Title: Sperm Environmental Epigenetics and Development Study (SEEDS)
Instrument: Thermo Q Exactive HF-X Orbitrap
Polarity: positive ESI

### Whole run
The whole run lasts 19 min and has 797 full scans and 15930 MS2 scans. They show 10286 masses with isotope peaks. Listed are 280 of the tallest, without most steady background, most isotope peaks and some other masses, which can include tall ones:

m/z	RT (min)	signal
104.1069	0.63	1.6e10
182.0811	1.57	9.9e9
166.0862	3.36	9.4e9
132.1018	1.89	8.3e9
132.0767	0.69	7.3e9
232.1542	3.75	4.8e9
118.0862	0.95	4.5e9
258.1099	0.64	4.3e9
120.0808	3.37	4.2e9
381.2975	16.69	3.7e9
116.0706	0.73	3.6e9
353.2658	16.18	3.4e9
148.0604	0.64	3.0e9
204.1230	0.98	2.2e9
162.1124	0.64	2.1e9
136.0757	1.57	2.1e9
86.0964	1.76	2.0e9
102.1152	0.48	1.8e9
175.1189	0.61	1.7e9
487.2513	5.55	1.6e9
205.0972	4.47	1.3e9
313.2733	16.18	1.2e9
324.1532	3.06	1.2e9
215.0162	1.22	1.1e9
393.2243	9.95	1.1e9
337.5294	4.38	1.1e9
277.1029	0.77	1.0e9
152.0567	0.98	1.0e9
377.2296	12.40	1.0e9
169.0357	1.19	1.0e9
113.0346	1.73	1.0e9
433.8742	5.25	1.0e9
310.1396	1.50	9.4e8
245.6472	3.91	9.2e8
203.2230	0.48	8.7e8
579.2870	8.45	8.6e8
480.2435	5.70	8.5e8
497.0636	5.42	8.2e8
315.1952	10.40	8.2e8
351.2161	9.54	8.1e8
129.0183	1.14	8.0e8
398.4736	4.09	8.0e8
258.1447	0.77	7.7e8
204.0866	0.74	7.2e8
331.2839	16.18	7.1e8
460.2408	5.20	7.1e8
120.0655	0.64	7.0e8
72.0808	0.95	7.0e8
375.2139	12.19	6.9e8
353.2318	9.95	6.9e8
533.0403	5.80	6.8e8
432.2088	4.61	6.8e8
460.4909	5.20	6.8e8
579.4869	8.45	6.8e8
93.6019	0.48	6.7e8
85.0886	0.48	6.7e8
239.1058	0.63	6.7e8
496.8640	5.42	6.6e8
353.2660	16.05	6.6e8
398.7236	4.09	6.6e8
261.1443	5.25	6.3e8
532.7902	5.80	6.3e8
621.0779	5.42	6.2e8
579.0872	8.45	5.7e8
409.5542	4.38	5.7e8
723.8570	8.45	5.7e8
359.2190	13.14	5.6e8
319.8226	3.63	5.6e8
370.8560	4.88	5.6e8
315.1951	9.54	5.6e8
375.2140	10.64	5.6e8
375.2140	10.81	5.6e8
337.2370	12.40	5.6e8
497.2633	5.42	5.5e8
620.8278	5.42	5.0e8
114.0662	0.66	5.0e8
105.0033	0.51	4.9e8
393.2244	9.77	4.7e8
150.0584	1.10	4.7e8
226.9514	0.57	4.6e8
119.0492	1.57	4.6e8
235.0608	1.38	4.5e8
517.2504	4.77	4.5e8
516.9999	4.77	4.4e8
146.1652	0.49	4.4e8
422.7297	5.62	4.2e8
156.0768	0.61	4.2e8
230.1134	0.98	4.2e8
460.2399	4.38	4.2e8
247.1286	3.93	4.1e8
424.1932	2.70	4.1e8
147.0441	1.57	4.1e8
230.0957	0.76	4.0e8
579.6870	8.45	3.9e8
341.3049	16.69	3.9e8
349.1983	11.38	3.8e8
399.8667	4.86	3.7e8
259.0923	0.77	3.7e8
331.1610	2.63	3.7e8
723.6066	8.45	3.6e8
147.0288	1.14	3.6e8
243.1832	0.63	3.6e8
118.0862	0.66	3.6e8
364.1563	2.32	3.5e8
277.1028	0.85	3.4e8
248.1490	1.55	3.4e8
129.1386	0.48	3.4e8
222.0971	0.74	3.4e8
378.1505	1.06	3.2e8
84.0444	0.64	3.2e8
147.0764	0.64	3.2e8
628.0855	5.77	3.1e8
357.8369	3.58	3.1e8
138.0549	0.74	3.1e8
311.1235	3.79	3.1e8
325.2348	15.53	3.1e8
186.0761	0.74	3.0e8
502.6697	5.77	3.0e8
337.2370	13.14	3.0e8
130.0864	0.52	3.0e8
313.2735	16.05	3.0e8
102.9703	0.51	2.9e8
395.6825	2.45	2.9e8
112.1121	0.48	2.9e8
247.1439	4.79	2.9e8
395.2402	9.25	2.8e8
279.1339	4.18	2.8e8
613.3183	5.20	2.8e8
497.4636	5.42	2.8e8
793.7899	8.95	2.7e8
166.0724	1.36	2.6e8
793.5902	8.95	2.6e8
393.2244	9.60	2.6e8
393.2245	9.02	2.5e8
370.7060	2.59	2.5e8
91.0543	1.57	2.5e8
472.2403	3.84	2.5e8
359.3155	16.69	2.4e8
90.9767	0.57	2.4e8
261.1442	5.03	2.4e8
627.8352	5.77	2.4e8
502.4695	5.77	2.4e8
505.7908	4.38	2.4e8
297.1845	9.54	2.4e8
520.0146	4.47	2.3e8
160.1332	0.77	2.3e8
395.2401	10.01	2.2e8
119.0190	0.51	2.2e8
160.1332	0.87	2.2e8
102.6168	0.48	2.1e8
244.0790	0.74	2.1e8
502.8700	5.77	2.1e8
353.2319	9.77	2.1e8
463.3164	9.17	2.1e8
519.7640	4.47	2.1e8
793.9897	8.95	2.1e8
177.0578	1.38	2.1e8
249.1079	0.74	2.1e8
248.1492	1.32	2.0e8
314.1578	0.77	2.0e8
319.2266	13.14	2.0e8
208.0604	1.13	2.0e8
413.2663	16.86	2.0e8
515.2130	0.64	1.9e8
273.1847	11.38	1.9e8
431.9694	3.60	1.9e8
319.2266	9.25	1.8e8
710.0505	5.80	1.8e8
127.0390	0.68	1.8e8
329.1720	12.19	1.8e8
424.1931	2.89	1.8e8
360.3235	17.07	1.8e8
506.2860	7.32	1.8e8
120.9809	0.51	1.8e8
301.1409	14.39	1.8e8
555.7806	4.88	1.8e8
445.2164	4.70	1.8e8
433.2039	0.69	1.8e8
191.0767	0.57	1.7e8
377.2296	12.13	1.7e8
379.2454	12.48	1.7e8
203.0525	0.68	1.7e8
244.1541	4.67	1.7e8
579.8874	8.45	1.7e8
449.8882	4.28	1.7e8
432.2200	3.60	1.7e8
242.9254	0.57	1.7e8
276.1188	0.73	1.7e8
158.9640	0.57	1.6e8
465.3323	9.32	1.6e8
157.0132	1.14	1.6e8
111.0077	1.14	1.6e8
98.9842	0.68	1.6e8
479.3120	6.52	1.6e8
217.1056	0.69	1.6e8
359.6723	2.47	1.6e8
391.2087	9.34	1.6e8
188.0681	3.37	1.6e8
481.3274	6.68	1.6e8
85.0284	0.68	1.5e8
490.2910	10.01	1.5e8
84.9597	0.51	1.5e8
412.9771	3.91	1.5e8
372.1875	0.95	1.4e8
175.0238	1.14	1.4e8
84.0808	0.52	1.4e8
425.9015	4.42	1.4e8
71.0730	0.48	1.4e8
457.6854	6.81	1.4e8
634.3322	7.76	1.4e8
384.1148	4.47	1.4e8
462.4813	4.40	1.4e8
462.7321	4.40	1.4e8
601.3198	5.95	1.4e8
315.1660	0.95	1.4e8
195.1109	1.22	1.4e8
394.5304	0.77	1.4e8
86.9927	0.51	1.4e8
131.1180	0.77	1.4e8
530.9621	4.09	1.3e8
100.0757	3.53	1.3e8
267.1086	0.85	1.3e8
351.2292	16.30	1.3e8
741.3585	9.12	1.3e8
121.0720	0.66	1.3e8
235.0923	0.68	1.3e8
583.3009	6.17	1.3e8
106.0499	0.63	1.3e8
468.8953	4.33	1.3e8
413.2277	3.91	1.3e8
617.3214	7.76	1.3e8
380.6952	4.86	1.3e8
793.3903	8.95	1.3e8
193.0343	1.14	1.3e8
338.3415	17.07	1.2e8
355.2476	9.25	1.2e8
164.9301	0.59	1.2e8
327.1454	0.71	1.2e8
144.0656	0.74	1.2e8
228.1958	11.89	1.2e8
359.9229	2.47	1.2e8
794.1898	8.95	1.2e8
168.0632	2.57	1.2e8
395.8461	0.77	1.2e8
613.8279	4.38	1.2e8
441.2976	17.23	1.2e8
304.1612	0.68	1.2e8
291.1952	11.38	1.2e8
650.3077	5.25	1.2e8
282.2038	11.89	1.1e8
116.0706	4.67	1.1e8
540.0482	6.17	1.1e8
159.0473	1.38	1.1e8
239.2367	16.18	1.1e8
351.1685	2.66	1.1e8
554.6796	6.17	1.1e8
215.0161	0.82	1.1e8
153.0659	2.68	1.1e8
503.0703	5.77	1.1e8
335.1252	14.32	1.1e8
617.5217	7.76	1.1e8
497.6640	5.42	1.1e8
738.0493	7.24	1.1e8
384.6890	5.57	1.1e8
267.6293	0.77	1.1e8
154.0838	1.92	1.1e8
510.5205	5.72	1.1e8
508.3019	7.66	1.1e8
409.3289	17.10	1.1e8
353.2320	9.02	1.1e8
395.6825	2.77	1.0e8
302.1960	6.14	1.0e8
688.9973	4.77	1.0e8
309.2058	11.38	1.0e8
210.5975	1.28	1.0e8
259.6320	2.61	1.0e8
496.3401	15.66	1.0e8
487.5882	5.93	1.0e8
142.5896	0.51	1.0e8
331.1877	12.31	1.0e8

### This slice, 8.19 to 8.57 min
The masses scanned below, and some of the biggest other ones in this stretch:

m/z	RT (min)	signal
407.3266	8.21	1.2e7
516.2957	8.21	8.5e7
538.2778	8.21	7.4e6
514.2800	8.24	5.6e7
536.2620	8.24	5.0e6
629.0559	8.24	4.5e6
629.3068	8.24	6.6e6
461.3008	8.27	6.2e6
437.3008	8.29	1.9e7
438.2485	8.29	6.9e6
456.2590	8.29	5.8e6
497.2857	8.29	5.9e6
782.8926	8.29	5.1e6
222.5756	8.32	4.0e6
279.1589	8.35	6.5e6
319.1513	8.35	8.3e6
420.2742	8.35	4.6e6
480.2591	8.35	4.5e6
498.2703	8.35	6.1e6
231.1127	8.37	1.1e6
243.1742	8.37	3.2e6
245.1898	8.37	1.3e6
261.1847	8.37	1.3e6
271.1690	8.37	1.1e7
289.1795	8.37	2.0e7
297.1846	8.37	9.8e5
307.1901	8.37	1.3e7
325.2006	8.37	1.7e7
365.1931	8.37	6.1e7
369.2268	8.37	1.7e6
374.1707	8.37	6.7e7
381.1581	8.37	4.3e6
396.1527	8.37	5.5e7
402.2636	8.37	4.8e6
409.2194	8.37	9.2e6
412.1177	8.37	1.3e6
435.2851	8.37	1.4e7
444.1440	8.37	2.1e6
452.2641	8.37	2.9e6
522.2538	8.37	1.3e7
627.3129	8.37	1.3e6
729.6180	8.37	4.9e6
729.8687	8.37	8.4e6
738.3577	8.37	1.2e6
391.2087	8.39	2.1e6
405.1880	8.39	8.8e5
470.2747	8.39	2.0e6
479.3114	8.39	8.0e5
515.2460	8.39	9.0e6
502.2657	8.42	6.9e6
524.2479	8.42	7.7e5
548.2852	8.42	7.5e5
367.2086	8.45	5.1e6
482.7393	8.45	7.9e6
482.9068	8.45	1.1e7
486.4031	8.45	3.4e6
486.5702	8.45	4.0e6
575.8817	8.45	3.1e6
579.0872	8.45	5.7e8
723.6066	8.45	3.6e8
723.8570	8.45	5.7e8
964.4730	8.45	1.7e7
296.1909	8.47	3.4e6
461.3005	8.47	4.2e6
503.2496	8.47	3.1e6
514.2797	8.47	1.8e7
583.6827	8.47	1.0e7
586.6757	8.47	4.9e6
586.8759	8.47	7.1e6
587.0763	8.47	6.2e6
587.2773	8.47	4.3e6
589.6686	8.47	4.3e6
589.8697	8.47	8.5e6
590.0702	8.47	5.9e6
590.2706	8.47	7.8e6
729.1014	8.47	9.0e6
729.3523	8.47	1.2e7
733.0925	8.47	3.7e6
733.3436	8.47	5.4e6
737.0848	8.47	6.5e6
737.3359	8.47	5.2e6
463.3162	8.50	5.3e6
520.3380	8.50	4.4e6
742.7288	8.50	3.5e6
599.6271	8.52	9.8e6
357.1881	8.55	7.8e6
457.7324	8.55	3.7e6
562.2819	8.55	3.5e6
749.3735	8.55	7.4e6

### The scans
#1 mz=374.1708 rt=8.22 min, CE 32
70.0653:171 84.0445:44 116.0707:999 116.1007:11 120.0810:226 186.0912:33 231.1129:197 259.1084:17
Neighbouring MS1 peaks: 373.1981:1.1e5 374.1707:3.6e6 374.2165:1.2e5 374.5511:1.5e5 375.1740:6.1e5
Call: [M+H]+ of C19H23N3O5; a weak lead is O=C1CCC(C(=O)NC(Cc2ccccc2)C(=O)N2CCCC2C(=O)O)N1 or something close to it.
Assigned peaks:
  231.1129 = C13H15N2O2+
  120.0810 = C8H10N+
  116.0707 = C5H10NO2+
  84.0445 = C4H6NO+
  70.0653 = C4H8N+

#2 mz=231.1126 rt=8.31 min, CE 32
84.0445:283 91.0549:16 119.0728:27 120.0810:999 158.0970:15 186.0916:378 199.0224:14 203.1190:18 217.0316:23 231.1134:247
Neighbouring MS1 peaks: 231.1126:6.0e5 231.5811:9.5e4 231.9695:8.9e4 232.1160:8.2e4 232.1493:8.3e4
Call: Elutes with scan 1, which has this ion among its fragments, so it may be a piece formed before the scan. Without that clue: Composition C13H15N2O2+; not identified further.
Assigned peaks:
  231.1134 = C13H15N2O2+ precursor
  186.0916 = C12H12NO+ loss of CH3NO
  120.0810 = C8H10N+
  84.0445 = C4H6NO+

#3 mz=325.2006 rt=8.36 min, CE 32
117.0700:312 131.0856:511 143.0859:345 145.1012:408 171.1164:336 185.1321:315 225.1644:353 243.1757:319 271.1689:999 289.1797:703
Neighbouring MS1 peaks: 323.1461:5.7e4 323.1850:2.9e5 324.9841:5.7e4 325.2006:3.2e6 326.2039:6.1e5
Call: Composition C18H29O5+; not identified further.
Assigned peaks:
  289.1797 = C18H25O3+ loss of 2 H2O
  271.1689 = C18H23O2+ loss of 3 H2O
  225.1644 = C17H21+
  171.1164 = C13H15+
  145.1012 = C11H13+
  143.0859 = C11H11+
  131.0856 = C10H11+
  117.0700 = C9H9+

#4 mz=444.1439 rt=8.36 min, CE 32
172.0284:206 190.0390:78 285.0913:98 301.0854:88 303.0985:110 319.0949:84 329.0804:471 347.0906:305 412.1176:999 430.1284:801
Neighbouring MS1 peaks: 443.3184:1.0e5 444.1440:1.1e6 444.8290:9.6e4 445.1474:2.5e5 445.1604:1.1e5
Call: Mass differences fit CH4O to 412.1176. No confident formula. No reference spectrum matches.

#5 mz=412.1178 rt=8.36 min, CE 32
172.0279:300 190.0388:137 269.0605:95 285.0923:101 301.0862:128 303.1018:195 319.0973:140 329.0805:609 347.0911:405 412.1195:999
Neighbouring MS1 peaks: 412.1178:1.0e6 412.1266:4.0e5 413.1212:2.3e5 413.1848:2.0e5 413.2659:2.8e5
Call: Likely metal adduct ion.

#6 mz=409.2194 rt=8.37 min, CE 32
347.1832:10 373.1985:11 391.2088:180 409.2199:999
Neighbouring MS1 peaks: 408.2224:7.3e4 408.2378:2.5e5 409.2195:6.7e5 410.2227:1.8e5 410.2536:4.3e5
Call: Likely formula C20H34O7 ([M+Na]+, ion C20H34NaO7+).
Chance of each structure for C20H34O7 [M+Na]+:
  Rhodojaponin VI, CC1(O)CC23CC(O)C4(O)C(C(O)C(O)C4(C)C)C(C)(O)C2CCC1C3O, p=0.12
  CC(O)CCCC(O)C=CC1C(O)CC(O)C1CC(=O)CCCCC(=O)O, p=0.11
  Kalmitoxin I, CC1(O)CC23C(O)C1CCC2C(C)(O)C1CC(O)C(C)(C)C1(O)C(O)C3O, p=0.05
  other, p=0.72
Assigned peaks:
  409.2199 = C20H34NaO7+ precursor
  391.2088 = C20H32NaO6+ loss of H2O
  347.1832 = C18H28NaO5+ loss of C2H6O2

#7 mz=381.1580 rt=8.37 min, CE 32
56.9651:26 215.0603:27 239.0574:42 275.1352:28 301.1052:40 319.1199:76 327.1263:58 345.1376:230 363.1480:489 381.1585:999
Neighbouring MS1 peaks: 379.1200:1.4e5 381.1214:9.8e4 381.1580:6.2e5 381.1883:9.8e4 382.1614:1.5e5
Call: Mass differences fit H2O to 363.1480, 2 H2O to 345.1376, 3 H2O to 327.1263. No confident formula. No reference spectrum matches.

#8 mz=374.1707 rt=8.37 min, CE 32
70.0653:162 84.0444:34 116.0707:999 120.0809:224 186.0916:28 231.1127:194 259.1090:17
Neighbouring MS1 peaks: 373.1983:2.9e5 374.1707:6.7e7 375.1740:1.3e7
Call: [M+H]+ of C19H23N3O5; a weak lead is O=C1CCC(C(=O)NC(Cc2ccccc2)C(=O)N2CCCC2C(=O)O)N1 or something close to it.
Assigned peaks:
  231.1127 = C13H15N2O2+
  120.0809 = C8H10N+
  116.0707 = C5H10NO2+
  70.0653 = C4H8N+

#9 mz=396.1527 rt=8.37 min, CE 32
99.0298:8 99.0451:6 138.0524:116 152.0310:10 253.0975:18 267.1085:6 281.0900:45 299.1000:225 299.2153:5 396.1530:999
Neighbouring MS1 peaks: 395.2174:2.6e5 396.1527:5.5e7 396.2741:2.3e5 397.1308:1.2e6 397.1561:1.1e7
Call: Comes out with scan 1, and together they fit one molecule, C19H23N3O5, as [M+H]+ there and [M+Na]+ here. So this ion is probably C19H23N3NaO5+.
Chance of each structure for C19H23N3O5 [M+Na]+:
  O=C1CCC(C(=O)NC(Cc2ccccc2)C(=O)N2CCCC2C(=O)O)N1, p=0.48
  CC(C)CC(C(=O)N1CCCC1C(=O)O)n1c(O)nc2ccccc2c1=O, p=0.05
  other, p=0.47
Assigned peaks:
  396.1530 = C19H23N3NaO5+ precursor
  299.1000 = C14H16N2NaO4+ loss of C5H7NO
  281.0900 = C14H14N2NaO3+
  253.0975 = C15H13N2O2+
  138.0524 = C5H9NNaO2+

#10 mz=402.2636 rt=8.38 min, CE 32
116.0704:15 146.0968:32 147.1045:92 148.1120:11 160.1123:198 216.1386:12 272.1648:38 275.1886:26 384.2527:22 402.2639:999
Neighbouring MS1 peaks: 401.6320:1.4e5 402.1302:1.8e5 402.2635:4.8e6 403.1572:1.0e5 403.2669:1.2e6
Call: Ion formula probably C24H36NO4+. Another ion of the same compound would help confirm this.
Assigned peaks:
  402.2639 = C24H36NO4+ precursor
  384.2527 = C24H34NO3+ loss of H2O
  275.1886 = C17H25NO2+•
  272.1648 = C17H22NO2+
  216.1386 = C14H18NO+
  160.1123 = C11H14N+
  148.1120 = C10H14N+
  147.1045 = C10H13N+•
  146.0968 = C10H12N+
  116.0704 = C5H10NO2+

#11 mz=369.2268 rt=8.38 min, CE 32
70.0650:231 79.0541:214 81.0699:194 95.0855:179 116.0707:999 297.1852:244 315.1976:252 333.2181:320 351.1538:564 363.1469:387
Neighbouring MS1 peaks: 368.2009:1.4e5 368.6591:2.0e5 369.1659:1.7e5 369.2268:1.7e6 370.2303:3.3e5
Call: Low-mass fragments fit 116.0707 C5H10NO2+, 95.0855 C7H11+, 81.0699 C6H9+, 79.0541 C6H7+, 70.0650 C4H8N+. Possible markers: 70.0650 (proline immonium). No confident formula. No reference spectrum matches.

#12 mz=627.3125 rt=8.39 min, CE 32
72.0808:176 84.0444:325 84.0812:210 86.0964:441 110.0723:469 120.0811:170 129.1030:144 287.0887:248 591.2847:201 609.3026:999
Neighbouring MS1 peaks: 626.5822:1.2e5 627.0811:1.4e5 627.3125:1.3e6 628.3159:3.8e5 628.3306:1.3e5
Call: Mass differences fit H2O to 609.3026. Low-mass fragments fit 120.0811 C8H10N+, 86.0964 C5H12N+, 84.0812 C5H10N+, 84.0444 C4H6NO+, 72.0808 C4H10N+. Possible markers: 120.0811 (phenylalanine immonium), 86.0964 (leucine or isoleucine immonium), 84.0812 (lysine or pipecolate immonium). No confident formula. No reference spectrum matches.

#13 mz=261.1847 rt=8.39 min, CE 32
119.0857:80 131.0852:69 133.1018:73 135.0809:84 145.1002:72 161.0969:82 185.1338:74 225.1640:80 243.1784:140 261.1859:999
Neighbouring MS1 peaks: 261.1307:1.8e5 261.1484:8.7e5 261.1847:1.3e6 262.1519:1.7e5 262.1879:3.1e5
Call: Composition C17H25O2+; not identified further.
Assigned peaks:
  261.1859 = C17H25O2+ precursor
  225.1640 = C17H21+ loss of 2 H2O
  161.0969 = C11H13O+
  135.0809 = C9H11O+
  133.1018 = C10H13+
  131.0852 = C10H11+
  119.0857 = C9H11+

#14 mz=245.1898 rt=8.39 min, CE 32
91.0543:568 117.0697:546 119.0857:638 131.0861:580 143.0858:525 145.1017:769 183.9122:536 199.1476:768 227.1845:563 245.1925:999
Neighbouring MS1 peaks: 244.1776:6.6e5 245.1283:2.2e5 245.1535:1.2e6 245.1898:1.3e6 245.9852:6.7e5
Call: Mass differences fit C2H6O to 199.1476. Low-mass fragments fit 145.1017 C11H13+, 143.0858 C11H11+, 131.0861 C10H11+, 119.0857 C9H11+, 117.0697 C9H9+, 91.0543 C7H7+. Possible markers: 91.0543 (benzyl or tropylium). No confident formula. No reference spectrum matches. The spectrum may be mixed.

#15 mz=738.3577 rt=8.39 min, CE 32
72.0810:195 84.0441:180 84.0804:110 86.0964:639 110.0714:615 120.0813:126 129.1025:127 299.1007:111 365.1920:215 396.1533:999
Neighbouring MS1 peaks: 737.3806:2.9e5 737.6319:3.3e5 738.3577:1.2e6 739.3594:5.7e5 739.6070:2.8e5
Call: Low-mass fragments fit 129.1025 C6H13N2O+, 120.0813 C8H10N+, 110.0714 C5H8N3+, 86.0964 C5H12N+, 84.0804 C5H10N+, 84.0441 C4H6NO+, 72.0810 C4H10N+. Possible markers: 110.0714 (histidine immonium), 86.0964 (leucine or isoleucine immonium), 84.0441 (glutamate or glutamine fragment). No confident formula. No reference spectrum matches.

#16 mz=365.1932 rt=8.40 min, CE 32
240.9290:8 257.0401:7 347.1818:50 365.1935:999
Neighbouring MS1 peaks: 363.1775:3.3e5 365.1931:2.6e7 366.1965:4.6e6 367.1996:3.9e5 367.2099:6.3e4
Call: Likely formula C18H30O6 ([M+Na]+, ion C18H30NaO6+). This scan alone may not settle the call.
Chance of each structure for C18H30O6 [M+Na]+:
  2,3-Dinor-6-keto-prostaglandin F1 a, CCCCCC(O)C=CC1C(O)CC(O)C1CC(=O)CCC(=O)O, p=0.25
  2,3-Dinor-TXB2 (LMFA03030003), CCCCCC(O)C=CC1OC(O)CC(O)C1CC=CCC(=O)O, p=0.06
  other, p=0.69
Assigned peaks:
  365.1935 = C18H30NaO6+ precursor
  347.1818 = C18H28NaO5+ loss of H2O

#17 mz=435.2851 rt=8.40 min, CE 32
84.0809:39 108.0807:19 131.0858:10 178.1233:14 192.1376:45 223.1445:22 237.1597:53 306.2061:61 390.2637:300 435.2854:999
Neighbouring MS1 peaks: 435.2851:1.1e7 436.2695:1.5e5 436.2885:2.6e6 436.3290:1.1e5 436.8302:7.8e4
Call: Ion formula probably C24H39N2O5+.
Assigned peaks:
  435.2854 = C24H39N2O5+ precursor
  390.2637 = C23H36NO4+ loss of CH3NO
  306.2061 = C18H28NO3+
  237.1597 = C13H21N2O2+
  223.1445 = C12H19N2O2+
  192.1376 = C12H18NO+
  178.1233 = C11H16NO+
  108.0807 = C7H10N+
  84.0809 = C5H10N+

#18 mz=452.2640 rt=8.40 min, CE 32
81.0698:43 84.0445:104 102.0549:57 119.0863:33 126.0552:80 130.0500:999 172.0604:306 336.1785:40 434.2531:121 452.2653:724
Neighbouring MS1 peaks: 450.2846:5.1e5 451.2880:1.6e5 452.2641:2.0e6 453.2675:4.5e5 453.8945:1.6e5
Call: Ion formula probably C24H38NO7+.
Assigned peaks:
  452.2653 = C24H38NO7+ precursor
  434.2531 = C24H36NO6+ loss of H2O
  172.0604 = C7H10NO4+
  130.0500 = C5H8NO3+
  126.0552 = C6H8NO2+
  102.0549 = C4H8NO2+
  84.0445 = C4H6NO+
  81.0698 = C6H9+

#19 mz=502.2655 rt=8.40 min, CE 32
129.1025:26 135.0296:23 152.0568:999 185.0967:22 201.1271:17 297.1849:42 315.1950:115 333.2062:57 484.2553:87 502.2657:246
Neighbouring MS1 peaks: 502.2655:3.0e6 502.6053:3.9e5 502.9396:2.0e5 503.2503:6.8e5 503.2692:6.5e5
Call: Ion formula probably C25H36N5O6+.
Chance of each structure for C25H35N5O6 [M+H]+:
  O=C(CCCC=CCC1C(=O)CC(O)C1C=CC(O)CCCCCO)Nc1nc2[nH]cnc2c(=O)[nH]1 (in silico), p=0.12
  other, p=0.88
Assigned peaks:
  502.2657 = C25H36N5O6+ precursor
  484.2553 = C25H34N5O5+ loss of H2O
  333.2062 = C20H29O4+
  315.1950 = C20H27O3+
  297.1849 = C20H25O2+
  152.0568 = C5H6N5O+

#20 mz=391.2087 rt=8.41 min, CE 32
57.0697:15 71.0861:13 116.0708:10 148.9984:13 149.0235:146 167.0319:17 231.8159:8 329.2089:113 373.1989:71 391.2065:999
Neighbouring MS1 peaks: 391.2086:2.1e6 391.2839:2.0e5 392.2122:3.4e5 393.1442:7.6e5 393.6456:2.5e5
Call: Elutes with scan 6, which has this ion among its fragments, so it may be a piece broken off in the ion source. Going by this scan only: Mass differences fit H2O to 373.1989. Low-mass fragments fit 116.0708 C5H10NO2+, 71.0861 C5H11+, 57.0697 C4H9+. Candidate ion formulas, none certain: C20H32NaO6+, score 0.41. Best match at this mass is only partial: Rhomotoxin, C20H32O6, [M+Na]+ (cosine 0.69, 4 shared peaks).

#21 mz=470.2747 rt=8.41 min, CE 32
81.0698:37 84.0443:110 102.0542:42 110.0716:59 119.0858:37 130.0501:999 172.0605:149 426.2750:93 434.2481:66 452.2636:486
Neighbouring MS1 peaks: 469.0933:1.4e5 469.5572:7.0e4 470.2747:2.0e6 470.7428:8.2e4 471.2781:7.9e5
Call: Ion formula probably C24H40NO8+.
Assigned peaks:
  452.2636 = C24H38NO7+ loss of H2O
  172.0605 = C7H10NO4+
  130.0501 = C5H8NO3+
  102.0542 = C4H8NO2+
  84.0443 = C4H6NO+

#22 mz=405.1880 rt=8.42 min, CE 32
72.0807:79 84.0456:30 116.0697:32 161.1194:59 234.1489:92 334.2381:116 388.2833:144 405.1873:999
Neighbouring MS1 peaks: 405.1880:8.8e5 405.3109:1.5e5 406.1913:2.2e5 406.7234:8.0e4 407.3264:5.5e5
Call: Ion formula probably C20H30NaO7+. This scan alone may not settle the call.

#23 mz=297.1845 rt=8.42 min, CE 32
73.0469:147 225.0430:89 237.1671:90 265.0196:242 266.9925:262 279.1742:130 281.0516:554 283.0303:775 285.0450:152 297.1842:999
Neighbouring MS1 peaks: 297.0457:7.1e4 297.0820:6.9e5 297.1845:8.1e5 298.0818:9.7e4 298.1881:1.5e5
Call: Composition C20H25O2+; not identified further. May be an in-source fragment. Some main peaks are unassigned, so the spectrum may be mixed. The spectrum may be mixed.

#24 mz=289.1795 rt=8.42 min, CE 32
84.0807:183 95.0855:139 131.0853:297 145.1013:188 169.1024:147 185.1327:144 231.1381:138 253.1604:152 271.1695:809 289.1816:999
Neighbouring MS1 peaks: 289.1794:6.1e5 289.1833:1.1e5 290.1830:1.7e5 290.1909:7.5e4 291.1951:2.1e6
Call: Mass differences fit H2O to 271.1695. Low-mass fragments fit 145.1013 C11H13+, 131.0853 C10H11+, 95.0855 C7H11+, 84.0807 C5H10N+. Possible markers: 84.0807 (lysine or pipecolate immonium). No confident formula. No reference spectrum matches.

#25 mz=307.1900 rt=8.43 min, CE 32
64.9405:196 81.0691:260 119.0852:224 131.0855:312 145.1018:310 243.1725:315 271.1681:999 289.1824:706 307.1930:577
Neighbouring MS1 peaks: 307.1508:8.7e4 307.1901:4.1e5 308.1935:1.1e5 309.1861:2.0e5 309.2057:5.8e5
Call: Mass differences fit 2 H2O to 271.1681. Low-mass fragments fit 145.1018 C11H13+, 131.0855 C10H11+, 119.0852 C9H11+. No confident formula. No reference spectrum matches.

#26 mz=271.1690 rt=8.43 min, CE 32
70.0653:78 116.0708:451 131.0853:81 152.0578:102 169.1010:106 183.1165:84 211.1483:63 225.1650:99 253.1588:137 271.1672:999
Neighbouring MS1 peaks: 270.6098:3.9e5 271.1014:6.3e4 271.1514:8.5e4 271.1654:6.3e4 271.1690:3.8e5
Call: Mass differences fit H2O to 253.1588. Low-mass fragments fit 169.1010 C13H13+, 131.0853 C10H11+, 70.0653 C4H8N+. Possible markers: 70.0653 (proline immonium). No confident formula. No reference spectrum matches. The spectrum may be mixed.

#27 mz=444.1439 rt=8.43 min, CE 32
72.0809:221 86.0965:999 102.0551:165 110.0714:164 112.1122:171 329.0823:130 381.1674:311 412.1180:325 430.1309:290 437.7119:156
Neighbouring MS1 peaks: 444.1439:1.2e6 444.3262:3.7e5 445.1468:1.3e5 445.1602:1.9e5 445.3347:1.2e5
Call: Mass differences fit CH4O to 412.1180. Low-mass fragments fit 112.1122 C7H14N+, 110.0714 C5H8N3+, 102.0551 C4H8NO2+, 86.0965 C5H12N+, 72.0809 C4H10N+. Possible markers: 110.0714 (histidine immonium), 86.0965 (leucine or isoleucine immonium). No confident formula. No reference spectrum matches.

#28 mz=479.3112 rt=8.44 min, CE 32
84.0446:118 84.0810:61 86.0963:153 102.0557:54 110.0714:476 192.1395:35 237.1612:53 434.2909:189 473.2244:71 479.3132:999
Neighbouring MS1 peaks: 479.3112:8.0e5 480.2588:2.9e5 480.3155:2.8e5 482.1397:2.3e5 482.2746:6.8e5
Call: Composition C26H43N2O6+; not identified further. This scan alone may not settle the call.

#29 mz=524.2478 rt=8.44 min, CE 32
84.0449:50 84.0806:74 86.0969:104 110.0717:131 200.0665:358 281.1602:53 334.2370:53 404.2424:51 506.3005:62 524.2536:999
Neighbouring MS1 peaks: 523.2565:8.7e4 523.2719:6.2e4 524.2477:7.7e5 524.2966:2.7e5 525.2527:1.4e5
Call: Low-mass fragments fit 110.0717 C5H8N3+, 86.0969 C5H12N+, 84.0806 C5H10N+, 84.0449 C4H6NO+. Possible markers: 110.0717 (histidine immonium), 86.0969 (leucine or isoleucine immonium), 84.0806 (lysine or pipecolate immonium). No confident formula. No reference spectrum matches.

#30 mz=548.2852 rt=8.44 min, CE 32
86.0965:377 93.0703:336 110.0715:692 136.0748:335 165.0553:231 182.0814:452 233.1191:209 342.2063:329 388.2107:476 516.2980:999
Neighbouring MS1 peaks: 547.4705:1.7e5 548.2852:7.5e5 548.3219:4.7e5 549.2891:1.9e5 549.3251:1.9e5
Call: Ion formula probably C29H42NO9+.
Assigned peaks:
  388.2107 = C22H30NO5+
  342.2063 = C21H28NO3+
  233.1191 = C17H15N+•
  182.0814 = C9H12NO3+
  165.0553 = C9H9O3+
  93.0703 = C7H9+
  86.0965 = C5H12N+

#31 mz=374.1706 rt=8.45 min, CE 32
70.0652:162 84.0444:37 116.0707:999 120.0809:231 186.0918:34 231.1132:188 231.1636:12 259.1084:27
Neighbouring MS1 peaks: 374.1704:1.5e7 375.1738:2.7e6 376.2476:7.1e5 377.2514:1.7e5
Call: [M+H]+ of C19H23N3O5; a weak lead is O=C1CCC(C(=O)NC(Cc2ccccc2)C(=O)N2CCCC2C(=O)O)N1 or something close to it.
Assigned peaks:
  231.1132 = C13H15N2O2+
  120.0809 = C8H10N+
  116.0707 = C5H10NO2+
  70.0652 = C4H8N+

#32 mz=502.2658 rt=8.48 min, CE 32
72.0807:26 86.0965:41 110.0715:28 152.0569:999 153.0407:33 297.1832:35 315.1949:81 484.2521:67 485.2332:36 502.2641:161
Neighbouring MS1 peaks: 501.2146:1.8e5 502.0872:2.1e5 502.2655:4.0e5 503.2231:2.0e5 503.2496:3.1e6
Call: Ion formula probably C25H36N5O6+.
Chance of each structure for C25H35N5O6 [M+H]+:
  O=C(CCCC=CCC1C(=O)CC(O)C1C=CC(O)CCCCCO)Nc1nc2[nH]cnc2c(=O)[nH]1 (in silico), p=0.12
  other, p=0.88
Assigned peaks:
  502.2641 = C25H36N5O6+ precursor
  315.1949 = C20H27O3+
  152.0569 = C5H6N5O+
  86.0965 = C5H12N+

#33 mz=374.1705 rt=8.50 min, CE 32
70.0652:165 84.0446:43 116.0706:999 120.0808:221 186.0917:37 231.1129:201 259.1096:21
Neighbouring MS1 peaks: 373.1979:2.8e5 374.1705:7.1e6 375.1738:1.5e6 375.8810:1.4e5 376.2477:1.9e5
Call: [M+H]+ of C19H23N3O5; a weak lead is O=C1CCC(C(=O)NC(Cc2ccccc2)C(=O)N2CCCC2C(=O)O)N1 or something close to it.
Assigned peaks:
  231.1129 = C13H15N2O2+
  120.0808 = C8H10N+
  116.0706 = C5H10NO2+
  84.0446 = C4H6NO+
  70.0652 = C4H8N+

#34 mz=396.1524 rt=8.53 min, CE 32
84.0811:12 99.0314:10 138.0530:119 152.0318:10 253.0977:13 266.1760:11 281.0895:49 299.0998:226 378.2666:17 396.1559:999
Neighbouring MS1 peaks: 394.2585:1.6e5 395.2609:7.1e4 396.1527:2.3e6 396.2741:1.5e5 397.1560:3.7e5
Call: This mass peaks at the same time as that of scan 1, and together they fit one molecule, C19H23N3O5, as [M+H]+ there and [M+Na]+ here. Going by this scan only: Low-mass fragments fit 84.0811 C5H10N+. Candidate ion formulas, none certain: C19H23N3NaO5+, score 0.14. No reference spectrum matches.

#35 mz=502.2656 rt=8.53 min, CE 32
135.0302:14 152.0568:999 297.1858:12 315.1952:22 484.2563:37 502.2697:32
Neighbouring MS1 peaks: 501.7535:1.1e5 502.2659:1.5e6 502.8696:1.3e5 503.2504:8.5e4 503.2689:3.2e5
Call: Ion formula probably C25H36N5O6+.
Chance of each structure for C25H35N5O6 [M+H]+:
  O=C(CCCC=CCC1C(=O)CC(O)C1C=CC(O)CCCCCO)Nc1nc2[nH]cnc2c(=O)[nH]1 (in silico), p=0.12
  other, p=0.88
Assigned peaks:
  502.2697 = C25H36N5O6+ precursor
  152.0568 = C5H6N5O+

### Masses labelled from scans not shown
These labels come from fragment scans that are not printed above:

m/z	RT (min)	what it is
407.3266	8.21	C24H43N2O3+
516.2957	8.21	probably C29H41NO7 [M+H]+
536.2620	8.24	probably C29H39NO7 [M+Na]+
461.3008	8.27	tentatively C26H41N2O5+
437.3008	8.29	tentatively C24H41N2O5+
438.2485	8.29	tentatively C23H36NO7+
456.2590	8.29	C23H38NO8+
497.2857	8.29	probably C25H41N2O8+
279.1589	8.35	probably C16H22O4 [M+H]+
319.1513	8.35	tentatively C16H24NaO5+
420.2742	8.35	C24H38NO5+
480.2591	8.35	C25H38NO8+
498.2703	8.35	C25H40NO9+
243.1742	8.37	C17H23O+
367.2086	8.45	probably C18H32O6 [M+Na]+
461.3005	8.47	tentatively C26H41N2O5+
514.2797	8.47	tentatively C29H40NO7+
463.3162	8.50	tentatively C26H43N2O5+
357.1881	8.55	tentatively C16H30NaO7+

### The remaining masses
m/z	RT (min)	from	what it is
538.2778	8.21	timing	probably [M+Na]+ of the molecule that gives 516.2957 (C29H41NO7)
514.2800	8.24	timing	probably [M+H]+ of the molecule that gives 536.2620 (C29H39NO7)
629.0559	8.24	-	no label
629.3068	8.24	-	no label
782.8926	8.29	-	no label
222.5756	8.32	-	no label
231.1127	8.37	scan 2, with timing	C13H15N2O2+, probably an in-source fragment of the molecule that gives 374.1707 (C19H23N3O5)
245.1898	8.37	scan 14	no label
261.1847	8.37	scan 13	C17H25O2+
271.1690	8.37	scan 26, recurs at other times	no label (perhaps background, or a peak's tail)
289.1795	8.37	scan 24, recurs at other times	no label (perhaps background, or a peak's tail)
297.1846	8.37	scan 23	probably C20H25O2+ (the spectrum may be mixed)
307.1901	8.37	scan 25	no label
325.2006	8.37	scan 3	C18H29O5+
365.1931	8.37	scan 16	probably C18H30O6 [M+Na]+
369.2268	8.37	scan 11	no label
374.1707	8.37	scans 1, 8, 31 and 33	tentatively O=C1CCC(C(=O)NC(Cc2ccccc2)C(=O)N2CCCC2C(=O)O)N1 or an isomer, C19H23N3O5 [M+H]+
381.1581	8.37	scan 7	no label
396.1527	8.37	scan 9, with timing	probably [M+Na]+ of the molecule that gives 374.1707 (C19H23N3O5)
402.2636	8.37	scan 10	tentatively C24H36NO4+
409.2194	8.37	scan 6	probably C20H34O7 [M+Na]+
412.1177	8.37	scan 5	probably a metal adduct ion
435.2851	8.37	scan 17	tentatively C24H39N2O5+
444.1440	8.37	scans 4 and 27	no label
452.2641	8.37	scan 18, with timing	C24H38NO7+, probably an in-source fragment of the molecule that gives 470.2747 (tentatively C24H40NO8+)
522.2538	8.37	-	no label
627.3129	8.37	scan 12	no label
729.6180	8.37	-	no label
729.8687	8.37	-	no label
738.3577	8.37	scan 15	no label
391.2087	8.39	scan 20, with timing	probably an in-source fragment of the molecule that gives 409.2194 (C20H34O7)
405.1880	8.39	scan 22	tentatively C20H30NaO7+
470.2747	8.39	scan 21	tentatively C24H40NO8+
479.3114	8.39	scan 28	probably C26H43N2O6+
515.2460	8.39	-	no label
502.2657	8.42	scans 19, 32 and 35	tentatively C25H36N5O6+
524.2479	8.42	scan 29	no label
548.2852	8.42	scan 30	tentatively C29H42NO9+
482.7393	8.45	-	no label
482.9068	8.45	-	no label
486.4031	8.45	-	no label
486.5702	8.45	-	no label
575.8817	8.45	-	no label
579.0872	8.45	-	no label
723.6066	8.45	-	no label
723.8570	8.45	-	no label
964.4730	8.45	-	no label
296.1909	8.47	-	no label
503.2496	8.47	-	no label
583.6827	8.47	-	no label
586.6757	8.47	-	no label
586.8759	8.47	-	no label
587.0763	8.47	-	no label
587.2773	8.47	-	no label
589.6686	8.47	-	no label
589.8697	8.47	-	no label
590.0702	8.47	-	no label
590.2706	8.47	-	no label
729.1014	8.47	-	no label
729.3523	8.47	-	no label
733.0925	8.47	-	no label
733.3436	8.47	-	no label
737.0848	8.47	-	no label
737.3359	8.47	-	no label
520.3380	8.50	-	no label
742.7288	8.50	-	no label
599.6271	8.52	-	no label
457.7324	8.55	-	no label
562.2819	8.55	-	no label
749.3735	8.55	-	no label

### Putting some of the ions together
- At 8.21 min, 2 masses probably come from one molecule, C29H41NO7: 516.2957 [M+H]+ and 538.2778 [M+Na]+.
- At 8.24 min, 2 masses probably come from one molecule, C29H39NO7: 536.2620 [M+Na]+ and 514.2800 [M+H]+.
- At 8.37 min, 3 masses probably come from one molecule, tentatively O=C1CCC(C(=O)NC(Cc2ccccc2)C(=O)N2CCCC2C(=O)O)N1 or an isomer (C19H23N3O5): 374.1707 [M+H]+, 396.1527 [M+Na]+ and 231.1127 fragment.
- At 8.37 min, 2 masses probably come from one molecule, C20H34O7: 409.2194 [M+Na]+ and 391.2087 fragment.